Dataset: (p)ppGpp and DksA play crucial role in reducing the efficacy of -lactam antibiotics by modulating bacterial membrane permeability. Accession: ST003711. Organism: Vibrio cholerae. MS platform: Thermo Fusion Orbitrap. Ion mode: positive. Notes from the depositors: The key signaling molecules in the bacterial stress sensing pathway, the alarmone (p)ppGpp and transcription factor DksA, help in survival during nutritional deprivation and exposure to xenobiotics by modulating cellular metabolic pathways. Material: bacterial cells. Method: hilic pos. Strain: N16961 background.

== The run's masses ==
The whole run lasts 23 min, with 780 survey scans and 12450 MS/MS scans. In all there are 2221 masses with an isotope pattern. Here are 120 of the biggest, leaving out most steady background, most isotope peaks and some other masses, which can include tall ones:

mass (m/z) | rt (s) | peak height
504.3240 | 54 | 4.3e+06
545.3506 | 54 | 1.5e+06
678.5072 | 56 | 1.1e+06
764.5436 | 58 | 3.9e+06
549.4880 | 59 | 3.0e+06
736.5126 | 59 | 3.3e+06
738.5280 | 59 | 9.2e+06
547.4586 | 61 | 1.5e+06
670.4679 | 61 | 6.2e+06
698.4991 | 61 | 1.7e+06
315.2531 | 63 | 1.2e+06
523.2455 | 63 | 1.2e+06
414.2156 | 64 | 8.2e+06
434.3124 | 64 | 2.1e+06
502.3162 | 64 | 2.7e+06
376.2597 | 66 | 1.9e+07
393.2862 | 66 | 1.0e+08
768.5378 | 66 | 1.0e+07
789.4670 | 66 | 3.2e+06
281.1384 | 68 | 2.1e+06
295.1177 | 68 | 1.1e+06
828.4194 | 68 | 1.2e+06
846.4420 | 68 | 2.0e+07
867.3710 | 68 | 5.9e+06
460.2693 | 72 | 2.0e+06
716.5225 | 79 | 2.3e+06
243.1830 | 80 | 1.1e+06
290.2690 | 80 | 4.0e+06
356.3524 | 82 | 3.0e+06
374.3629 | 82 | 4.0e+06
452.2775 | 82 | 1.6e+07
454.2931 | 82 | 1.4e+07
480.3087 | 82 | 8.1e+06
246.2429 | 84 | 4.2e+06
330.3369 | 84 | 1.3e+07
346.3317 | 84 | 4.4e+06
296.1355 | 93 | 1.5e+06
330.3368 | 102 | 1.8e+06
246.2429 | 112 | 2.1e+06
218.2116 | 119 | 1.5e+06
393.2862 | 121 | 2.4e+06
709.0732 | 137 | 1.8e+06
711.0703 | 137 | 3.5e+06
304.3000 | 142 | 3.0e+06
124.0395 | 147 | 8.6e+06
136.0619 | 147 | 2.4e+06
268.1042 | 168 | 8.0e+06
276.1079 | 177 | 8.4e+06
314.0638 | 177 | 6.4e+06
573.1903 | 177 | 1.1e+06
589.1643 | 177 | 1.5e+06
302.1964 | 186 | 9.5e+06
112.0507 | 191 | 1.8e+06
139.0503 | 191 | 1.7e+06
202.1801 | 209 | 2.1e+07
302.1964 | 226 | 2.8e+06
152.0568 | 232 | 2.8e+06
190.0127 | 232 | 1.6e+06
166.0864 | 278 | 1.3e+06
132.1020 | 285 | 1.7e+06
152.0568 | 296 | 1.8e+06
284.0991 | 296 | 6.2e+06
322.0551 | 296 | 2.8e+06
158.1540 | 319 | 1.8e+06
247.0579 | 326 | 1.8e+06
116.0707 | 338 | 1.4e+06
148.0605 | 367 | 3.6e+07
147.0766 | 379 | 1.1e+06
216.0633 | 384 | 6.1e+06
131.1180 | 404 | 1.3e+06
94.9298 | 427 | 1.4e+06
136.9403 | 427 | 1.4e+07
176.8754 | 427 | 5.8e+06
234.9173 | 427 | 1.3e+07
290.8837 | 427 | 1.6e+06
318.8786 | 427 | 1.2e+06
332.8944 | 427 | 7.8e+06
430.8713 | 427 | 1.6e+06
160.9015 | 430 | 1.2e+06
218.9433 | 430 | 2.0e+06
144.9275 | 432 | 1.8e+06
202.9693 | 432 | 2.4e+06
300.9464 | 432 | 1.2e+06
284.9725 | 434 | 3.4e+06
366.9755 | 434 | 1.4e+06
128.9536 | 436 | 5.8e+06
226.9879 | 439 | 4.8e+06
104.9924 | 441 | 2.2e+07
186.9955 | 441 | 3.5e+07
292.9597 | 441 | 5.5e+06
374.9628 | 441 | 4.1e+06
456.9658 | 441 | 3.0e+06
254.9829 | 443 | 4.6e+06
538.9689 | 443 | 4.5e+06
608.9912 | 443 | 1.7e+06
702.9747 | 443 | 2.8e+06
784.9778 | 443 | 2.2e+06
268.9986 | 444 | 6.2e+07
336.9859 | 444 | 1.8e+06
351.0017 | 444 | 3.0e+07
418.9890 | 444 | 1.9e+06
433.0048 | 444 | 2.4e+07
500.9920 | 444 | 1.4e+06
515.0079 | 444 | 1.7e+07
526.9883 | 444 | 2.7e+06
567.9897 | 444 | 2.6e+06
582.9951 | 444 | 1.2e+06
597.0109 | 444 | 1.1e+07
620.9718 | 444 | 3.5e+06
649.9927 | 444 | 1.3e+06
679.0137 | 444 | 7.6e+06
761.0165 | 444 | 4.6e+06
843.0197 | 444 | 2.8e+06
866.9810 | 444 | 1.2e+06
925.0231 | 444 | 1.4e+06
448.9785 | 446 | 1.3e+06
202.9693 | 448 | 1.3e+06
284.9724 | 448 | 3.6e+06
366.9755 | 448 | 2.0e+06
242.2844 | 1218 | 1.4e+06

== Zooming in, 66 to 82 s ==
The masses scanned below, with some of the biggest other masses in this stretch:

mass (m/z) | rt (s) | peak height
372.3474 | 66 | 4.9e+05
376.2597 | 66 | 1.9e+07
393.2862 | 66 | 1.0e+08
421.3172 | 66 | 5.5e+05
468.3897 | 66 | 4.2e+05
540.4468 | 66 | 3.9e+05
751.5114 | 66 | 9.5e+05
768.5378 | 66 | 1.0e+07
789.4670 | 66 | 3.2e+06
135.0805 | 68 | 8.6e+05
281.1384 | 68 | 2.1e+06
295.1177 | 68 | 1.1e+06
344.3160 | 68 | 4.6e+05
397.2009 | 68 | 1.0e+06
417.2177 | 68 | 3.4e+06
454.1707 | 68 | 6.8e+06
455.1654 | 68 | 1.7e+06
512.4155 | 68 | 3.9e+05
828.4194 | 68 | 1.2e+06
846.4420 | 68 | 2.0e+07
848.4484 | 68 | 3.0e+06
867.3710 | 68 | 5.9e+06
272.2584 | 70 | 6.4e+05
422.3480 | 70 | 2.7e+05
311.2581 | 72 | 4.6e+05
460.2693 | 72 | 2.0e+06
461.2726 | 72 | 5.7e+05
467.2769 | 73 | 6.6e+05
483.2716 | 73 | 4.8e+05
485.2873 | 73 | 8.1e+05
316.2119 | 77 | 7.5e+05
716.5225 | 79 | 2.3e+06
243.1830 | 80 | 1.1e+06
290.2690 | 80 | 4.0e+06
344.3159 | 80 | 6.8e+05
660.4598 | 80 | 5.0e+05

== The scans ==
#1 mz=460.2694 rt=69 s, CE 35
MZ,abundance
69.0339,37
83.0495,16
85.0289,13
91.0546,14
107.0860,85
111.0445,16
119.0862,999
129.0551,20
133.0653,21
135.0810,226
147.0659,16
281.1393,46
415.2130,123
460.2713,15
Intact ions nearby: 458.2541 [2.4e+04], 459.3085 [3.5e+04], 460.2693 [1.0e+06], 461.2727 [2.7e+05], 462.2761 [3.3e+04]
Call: Precursor ion composition C26H38NO6+; no structure assigned.
Peak assignments: 107.0860: C8H11+ | 119.0862: C9H11+ | 135.0810: C9H11O+ | 281.1393: C15H21O5+ | 415.2130: C24H31O6+ loss of C2H7N | 460.2713: C26H38NO6+ precursor

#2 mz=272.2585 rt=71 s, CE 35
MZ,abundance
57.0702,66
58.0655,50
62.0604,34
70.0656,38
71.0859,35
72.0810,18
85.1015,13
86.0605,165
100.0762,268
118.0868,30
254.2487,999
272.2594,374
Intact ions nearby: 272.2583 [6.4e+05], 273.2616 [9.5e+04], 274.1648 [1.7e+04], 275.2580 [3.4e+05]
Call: C16H34NO2+; most likely C16H33NO2 as [M+H]+. No structure assigned.
Peak assignments: 57.0702: C4H9+ | 58.0655: C3H8N+ | 86.0605: C4H8NO+ | 100.0762: C5H10NO+ | 254.2487: C16H32NO+ loss of H2O | 272.2594: C16H34NO2+ precursor
Possible structures for C16H33NO2 [M+H]+ (probability): 0.11 CCCCCCCCCCCCN1CCOC(O)C1 (in silico) | 0.89 something else

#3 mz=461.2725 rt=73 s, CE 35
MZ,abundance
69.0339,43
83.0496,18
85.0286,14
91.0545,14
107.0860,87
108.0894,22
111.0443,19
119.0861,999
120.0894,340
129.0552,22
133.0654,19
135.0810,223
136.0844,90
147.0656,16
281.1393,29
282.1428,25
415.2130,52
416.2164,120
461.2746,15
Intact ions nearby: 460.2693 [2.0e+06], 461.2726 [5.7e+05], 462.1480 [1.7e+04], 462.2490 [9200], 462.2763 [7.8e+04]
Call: Tentative composition C19H37N6O7+. The call may need more than this one scan.
Peak assignments: 69.0339: C4H5O+ | 107.0860: C8H11+ | 119.0861: C9H11+ | 135.0810: C9H11O+ | 416.2164: C17H30N5O7+ loss of C2H7N | 461.2746: C19H37N6O7+ precursor
Possible structures for C19H33N5O7 [M+NH4]+ (probability): 0.10 CC(=O)NC(C)C(=O)NC(C)C(=O)NC(C)C(=O)NC(C(=O)NC(C)C(=O)O)C(C)C (in silico) | 0.90 something else

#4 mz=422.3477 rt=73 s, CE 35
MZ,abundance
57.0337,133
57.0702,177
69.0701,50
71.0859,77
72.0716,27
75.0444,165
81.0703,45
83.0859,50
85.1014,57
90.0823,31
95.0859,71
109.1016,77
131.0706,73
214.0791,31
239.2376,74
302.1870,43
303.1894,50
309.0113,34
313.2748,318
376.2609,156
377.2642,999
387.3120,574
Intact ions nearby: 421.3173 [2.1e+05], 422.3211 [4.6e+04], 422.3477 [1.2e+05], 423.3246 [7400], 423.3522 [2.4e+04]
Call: C22H48NO6+; most likely C22H44O6 as [M+NH4]+. No structure assigned. Class: Glycerolipids.
Peak assignments: 57.0337: C3H5O+ | 57.0702: C4H9+ | 69.0701: C5H9+ | 71.0859: C5H11+ | 75.0444: C3H7O2+ | 81.0703: C6H9+ | 83.0859: C6H11+ | 85.1014: C6H13+ | 95.0859: C7H11+ | 109.1016: C8H13+ | 131.0706: C6H11O3+ | 313.2748: C19H37O3+ | 387.3120: C22H43O5+ loss of H2O + NH3
Possible structures for C22H44O6 [M+NH4]+ (probability): 0.43 [3-(2,3-dihydroxypropoxy)-2-hydroxypropyl] hexadecanoate, CCCCCCCCCCCCCCCC(=O)OCC(O)COCC(O)CO | 0.05 [2-(2,3-dihydroxypropoxy)-3-hydroxypropyl] hexadecanoate, CCCCCCCCCCCCCCCC(=O)OCC(CO)OCC(O)CO | 0.04 CCCCCCCCCCCCCCCC(=O)OC(CO)COCC(O)CO (in silico) | 0.04 CC(C)CCCCCCCCCCCCC(=O)OCC(O)COCC(O)CO | 0.44 something else

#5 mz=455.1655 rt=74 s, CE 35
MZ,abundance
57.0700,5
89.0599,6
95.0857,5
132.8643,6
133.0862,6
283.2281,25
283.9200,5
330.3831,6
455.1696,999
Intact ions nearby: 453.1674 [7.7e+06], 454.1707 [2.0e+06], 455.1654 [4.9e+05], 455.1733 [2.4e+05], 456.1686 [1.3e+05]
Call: Formula candidates: C22H32O6PS+, score 0.08. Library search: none.

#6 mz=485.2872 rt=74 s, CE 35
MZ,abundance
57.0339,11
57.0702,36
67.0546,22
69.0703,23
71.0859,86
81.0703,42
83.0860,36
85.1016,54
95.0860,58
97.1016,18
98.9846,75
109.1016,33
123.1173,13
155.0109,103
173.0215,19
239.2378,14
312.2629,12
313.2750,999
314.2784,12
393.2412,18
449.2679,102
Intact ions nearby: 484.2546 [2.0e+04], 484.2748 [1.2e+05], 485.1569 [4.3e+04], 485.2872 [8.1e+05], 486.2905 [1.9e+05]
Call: Tentative: LPG 16:0 (C22H45O9P, [M+H]+). Branching and the place of the chain on the backbone are not determined.
Peak assignments: 109.1016: C8H13+ | 155.0109: C3H8O5P+ | 173.0215: C3H10O6P+ | 239.2378: C16H31O+ | 313.2750: C19H37O3+ | 393.2412: C19H38O6P+ loss of C3H8O3 | 449.2679: C22H42O7P+ loss of 2 H2O

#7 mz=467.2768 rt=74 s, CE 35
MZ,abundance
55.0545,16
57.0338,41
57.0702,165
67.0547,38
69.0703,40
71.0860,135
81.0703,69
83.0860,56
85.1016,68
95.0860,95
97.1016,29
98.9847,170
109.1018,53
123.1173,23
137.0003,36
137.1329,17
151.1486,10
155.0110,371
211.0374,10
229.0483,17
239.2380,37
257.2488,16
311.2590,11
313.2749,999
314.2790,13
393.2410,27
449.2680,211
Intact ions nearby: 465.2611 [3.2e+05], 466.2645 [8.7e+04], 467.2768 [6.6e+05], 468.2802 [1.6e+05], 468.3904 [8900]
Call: Appears at about the same time as scan 6, and the two masses fit one molecule, C22H45O9P, as [M+H]+ there and [M+H-H2O]+ here. That would make the ion C22H44O8P+.
Peak assignments: 57.0338: C3H5O+ | 57.0702: C4H9+ | 71.0860: C5H11+ | 81.0703: C6H9+ | 83.0860: C6H11+ | 85.1016: C6H13+ | 95.0860: C7H11+ | 98.9847: H4O4P+ | 109.1018: C8H13+ | 155.0110: C3H8O5P+ | 313.2749: C19H37O3+ | 449.2680: C22H42O7P+ loss of H2O

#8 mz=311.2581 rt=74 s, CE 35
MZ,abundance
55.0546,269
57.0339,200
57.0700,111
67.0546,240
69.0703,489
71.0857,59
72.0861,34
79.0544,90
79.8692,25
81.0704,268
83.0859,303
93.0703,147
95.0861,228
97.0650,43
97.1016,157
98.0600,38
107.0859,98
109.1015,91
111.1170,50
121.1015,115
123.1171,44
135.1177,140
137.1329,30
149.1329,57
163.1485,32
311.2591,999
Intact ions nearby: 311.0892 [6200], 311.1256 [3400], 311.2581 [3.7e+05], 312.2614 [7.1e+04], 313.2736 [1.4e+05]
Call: Ion formula C19H35O3+; adduct and structure open. Class: Glycerolipids.
Peak assignments: 55.0546: C4H7+ | 57.0339: C3H5O+ | 57.0700: C4H9+ | 67.0546: C5H7+ | 69.0703: C5H9+ | 71.0857: C5H11+ | 79.0544: C6H7+ | 81.0704: C6H9+ | 83.0859: C6H11+ | 93.0703: C7H9+ | 95.0861: C7H11+ | 97.0650: C6H9O+ | 97.1016: C7H13+ | 107.0859: C8H11+ | 109.1015: C8H13+ | 111.1170: C8H15+ | 121.1015: C9H13+ | 123.1171: C9H15+ | 135.1177: C10H15+ | 137.1329: C10H17+ | 149.1329: C11H17+ | 163.1485: C12H19+ | 311.2591: C19H35O3+ precursor

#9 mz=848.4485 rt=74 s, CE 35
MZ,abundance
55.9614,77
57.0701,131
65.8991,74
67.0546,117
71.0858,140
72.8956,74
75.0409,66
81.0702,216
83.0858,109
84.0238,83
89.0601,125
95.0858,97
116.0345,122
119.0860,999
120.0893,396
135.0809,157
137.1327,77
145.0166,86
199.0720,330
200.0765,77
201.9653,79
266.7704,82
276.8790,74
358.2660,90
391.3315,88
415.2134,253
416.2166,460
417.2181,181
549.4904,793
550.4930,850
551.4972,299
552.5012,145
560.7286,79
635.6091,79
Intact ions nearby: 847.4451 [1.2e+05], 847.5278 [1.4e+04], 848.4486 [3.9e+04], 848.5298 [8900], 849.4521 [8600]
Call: Formula: undetermined. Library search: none.

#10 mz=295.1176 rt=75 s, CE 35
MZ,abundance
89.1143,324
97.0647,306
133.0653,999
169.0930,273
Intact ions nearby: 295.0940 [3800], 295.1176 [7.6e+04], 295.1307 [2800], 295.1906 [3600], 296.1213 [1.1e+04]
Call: Tentative composition C15H19O6+.
Peak assignments: 97.0647: C6H9O+ | 133.0653: C9H9O+

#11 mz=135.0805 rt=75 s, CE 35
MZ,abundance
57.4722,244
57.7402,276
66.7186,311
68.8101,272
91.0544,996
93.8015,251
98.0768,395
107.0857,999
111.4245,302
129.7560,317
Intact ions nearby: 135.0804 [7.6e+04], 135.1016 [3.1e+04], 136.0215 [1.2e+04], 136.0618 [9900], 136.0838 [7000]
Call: Ion formula C9H11O+; adduct and structure open. Much of the strong signal is not assigned to this ion.

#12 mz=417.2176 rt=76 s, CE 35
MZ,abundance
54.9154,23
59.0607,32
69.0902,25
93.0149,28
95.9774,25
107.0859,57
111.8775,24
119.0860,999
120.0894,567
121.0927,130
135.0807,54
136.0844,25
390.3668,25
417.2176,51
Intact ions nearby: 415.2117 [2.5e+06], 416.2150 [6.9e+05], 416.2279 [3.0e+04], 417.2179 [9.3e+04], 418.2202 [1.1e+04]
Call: Formula candidates: C26H29N2O3+, score 0.84. If right, neutral C26H28N2O3, [M+H]+. If C26H29N2O3+: peaks explained: 135.0807 C9H11O+, 119.0860 C9H11+, 107.0859 C8H11+. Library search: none.

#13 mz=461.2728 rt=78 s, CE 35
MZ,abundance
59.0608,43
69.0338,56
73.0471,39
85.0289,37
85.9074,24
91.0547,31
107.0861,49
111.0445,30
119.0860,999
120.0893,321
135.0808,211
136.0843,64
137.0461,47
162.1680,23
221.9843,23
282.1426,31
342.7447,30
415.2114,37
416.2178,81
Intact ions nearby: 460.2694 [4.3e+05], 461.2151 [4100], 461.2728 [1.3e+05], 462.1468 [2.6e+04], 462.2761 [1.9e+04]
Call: Formula: undetermined. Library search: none.

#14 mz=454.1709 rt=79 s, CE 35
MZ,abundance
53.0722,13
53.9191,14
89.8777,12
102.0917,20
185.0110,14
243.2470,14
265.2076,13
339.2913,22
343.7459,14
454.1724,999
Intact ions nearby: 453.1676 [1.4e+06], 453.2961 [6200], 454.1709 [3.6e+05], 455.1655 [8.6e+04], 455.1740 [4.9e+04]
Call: Tentative composition C24H30KO6+. What was isolated is the M+1 isotope of that ion.

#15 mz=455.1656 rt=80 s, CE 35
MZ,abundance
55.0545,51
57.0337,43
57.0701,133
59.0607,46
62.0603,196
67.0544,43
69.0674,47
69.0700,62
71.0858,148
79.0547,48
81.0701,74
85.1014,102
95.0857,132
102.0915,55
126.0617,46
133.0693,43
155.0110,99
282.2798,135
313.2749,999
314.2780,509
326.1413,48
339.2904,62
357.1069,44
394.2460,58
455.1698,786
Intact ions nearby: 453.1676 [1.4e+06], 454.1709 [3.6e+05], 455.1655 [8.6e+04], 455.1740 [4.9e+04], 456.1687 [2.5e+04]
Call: Formula: undetermined. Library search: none.

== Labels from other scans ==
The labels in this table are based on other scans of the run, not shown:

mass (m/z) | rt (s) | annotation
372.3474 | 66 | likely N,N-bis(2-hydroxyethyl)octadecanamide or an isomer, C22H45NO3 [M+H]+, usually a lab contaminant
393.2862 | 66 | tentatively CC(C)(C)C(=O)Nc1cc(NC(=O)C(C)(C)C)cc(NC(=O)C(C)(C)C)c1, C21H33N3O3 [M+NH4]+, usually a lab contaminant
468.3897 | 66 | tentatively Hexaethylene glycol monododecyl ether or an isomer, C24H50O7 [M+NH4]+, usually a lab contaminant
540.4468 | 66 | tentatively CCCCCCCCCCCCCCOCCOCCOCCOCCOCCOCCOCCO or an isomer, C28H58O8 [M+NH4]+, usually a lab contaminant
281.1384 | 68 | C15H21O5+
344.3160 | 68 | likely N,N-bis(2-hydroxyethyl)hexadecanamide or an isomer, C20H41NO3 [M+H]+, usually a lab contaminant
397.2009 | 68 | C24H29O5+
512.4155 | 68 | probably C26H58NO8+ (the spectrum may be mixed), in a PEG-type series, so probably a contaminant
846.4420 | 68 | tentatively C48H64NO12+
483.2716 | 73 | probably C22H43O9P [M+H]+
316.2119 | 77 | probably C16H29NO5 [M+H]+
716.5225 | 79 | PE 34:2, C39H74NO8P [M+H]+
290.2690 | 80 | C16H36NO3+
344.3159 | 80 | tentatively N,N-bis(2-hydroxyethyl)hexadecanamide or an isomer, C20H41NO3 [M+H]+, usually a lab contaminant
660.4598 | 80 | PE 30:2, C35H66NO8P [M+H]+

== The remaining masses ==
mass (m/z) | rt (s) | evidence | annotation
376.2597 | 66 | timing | probably [M+H]+ of the molecule that gives 393.2862 (C21H33N3O3), usually a lab contaminant
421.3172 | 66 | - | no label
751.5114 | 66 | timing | probably [2M+H]+ of the molecule that gives 393.2862 (C21H33N3O3), usually a lab contaminant
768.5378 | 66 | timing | probably [2M+NH4]+ of the molecule that gives 393.2862 (C21H33N3O3), usually a lab contaminant
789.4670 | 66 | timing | probably [2M+K]+ of the molecule that gives 393.2862 (C21H33N3O3), usually a lab contaminant
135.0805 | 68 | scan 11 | probably C9H11O+ (the spectrum may be mixed)
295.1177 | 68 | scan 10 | tentatively C15H19O6+
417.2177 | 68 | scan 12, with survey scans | probably an isotope peak of 415.2119
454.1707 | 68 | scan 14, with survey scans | probably an isotope peak of 453.1675
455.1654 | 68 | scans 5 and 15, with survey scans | probably an isotope peak of 453.1675
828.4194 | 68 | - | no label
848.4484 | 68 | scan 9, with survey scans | probably an isotope peak of 846.4420
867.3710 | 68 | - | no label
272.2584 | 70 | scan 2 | probably C16H33NO2 [M+H]+
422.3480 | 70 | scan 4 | probably C22H44O6 [M+NH4]+
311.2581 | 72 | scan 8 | C19H35O3+
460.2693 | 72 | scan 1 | C26H38NO6+
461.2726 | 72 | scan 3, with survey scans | probably an isotope peak of 460.2693, and not the ion that its scan alone suggests
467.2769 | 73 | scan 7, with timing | probably [M+H-H2O]+ of the molecule that gives 485.2873 (tentatively LPG 16:0 or an isomer)
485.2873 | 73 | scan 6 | tentatively LPG 16:0 or an isomer, C22H45O9P [M+H]+
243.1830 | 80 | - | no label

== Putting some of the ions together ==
- At 66 s, 5 masses probably come from one molecule, tentatively CC(C)(C)C(=O)Nc1cc(NC(=O)C(C)(C)C)cc(NC(=O)C(C)(C)C)c1 (C21H33N3O3), usually a lab contaminant: 393.2862 [M+NH4]+, 376.2597 [M+H]+, 751.5114 [2M+H]+, 768.5378 [2M+NH4]+ and 789.4670 [2M+K]+.
- At 73 s, 2 masses probably come from one molecule, tentatively LPG 16:0 or an isomer (C22H45O9P): 485.2873 [M+H]+ and 467.2769 [M+H-H2O]+.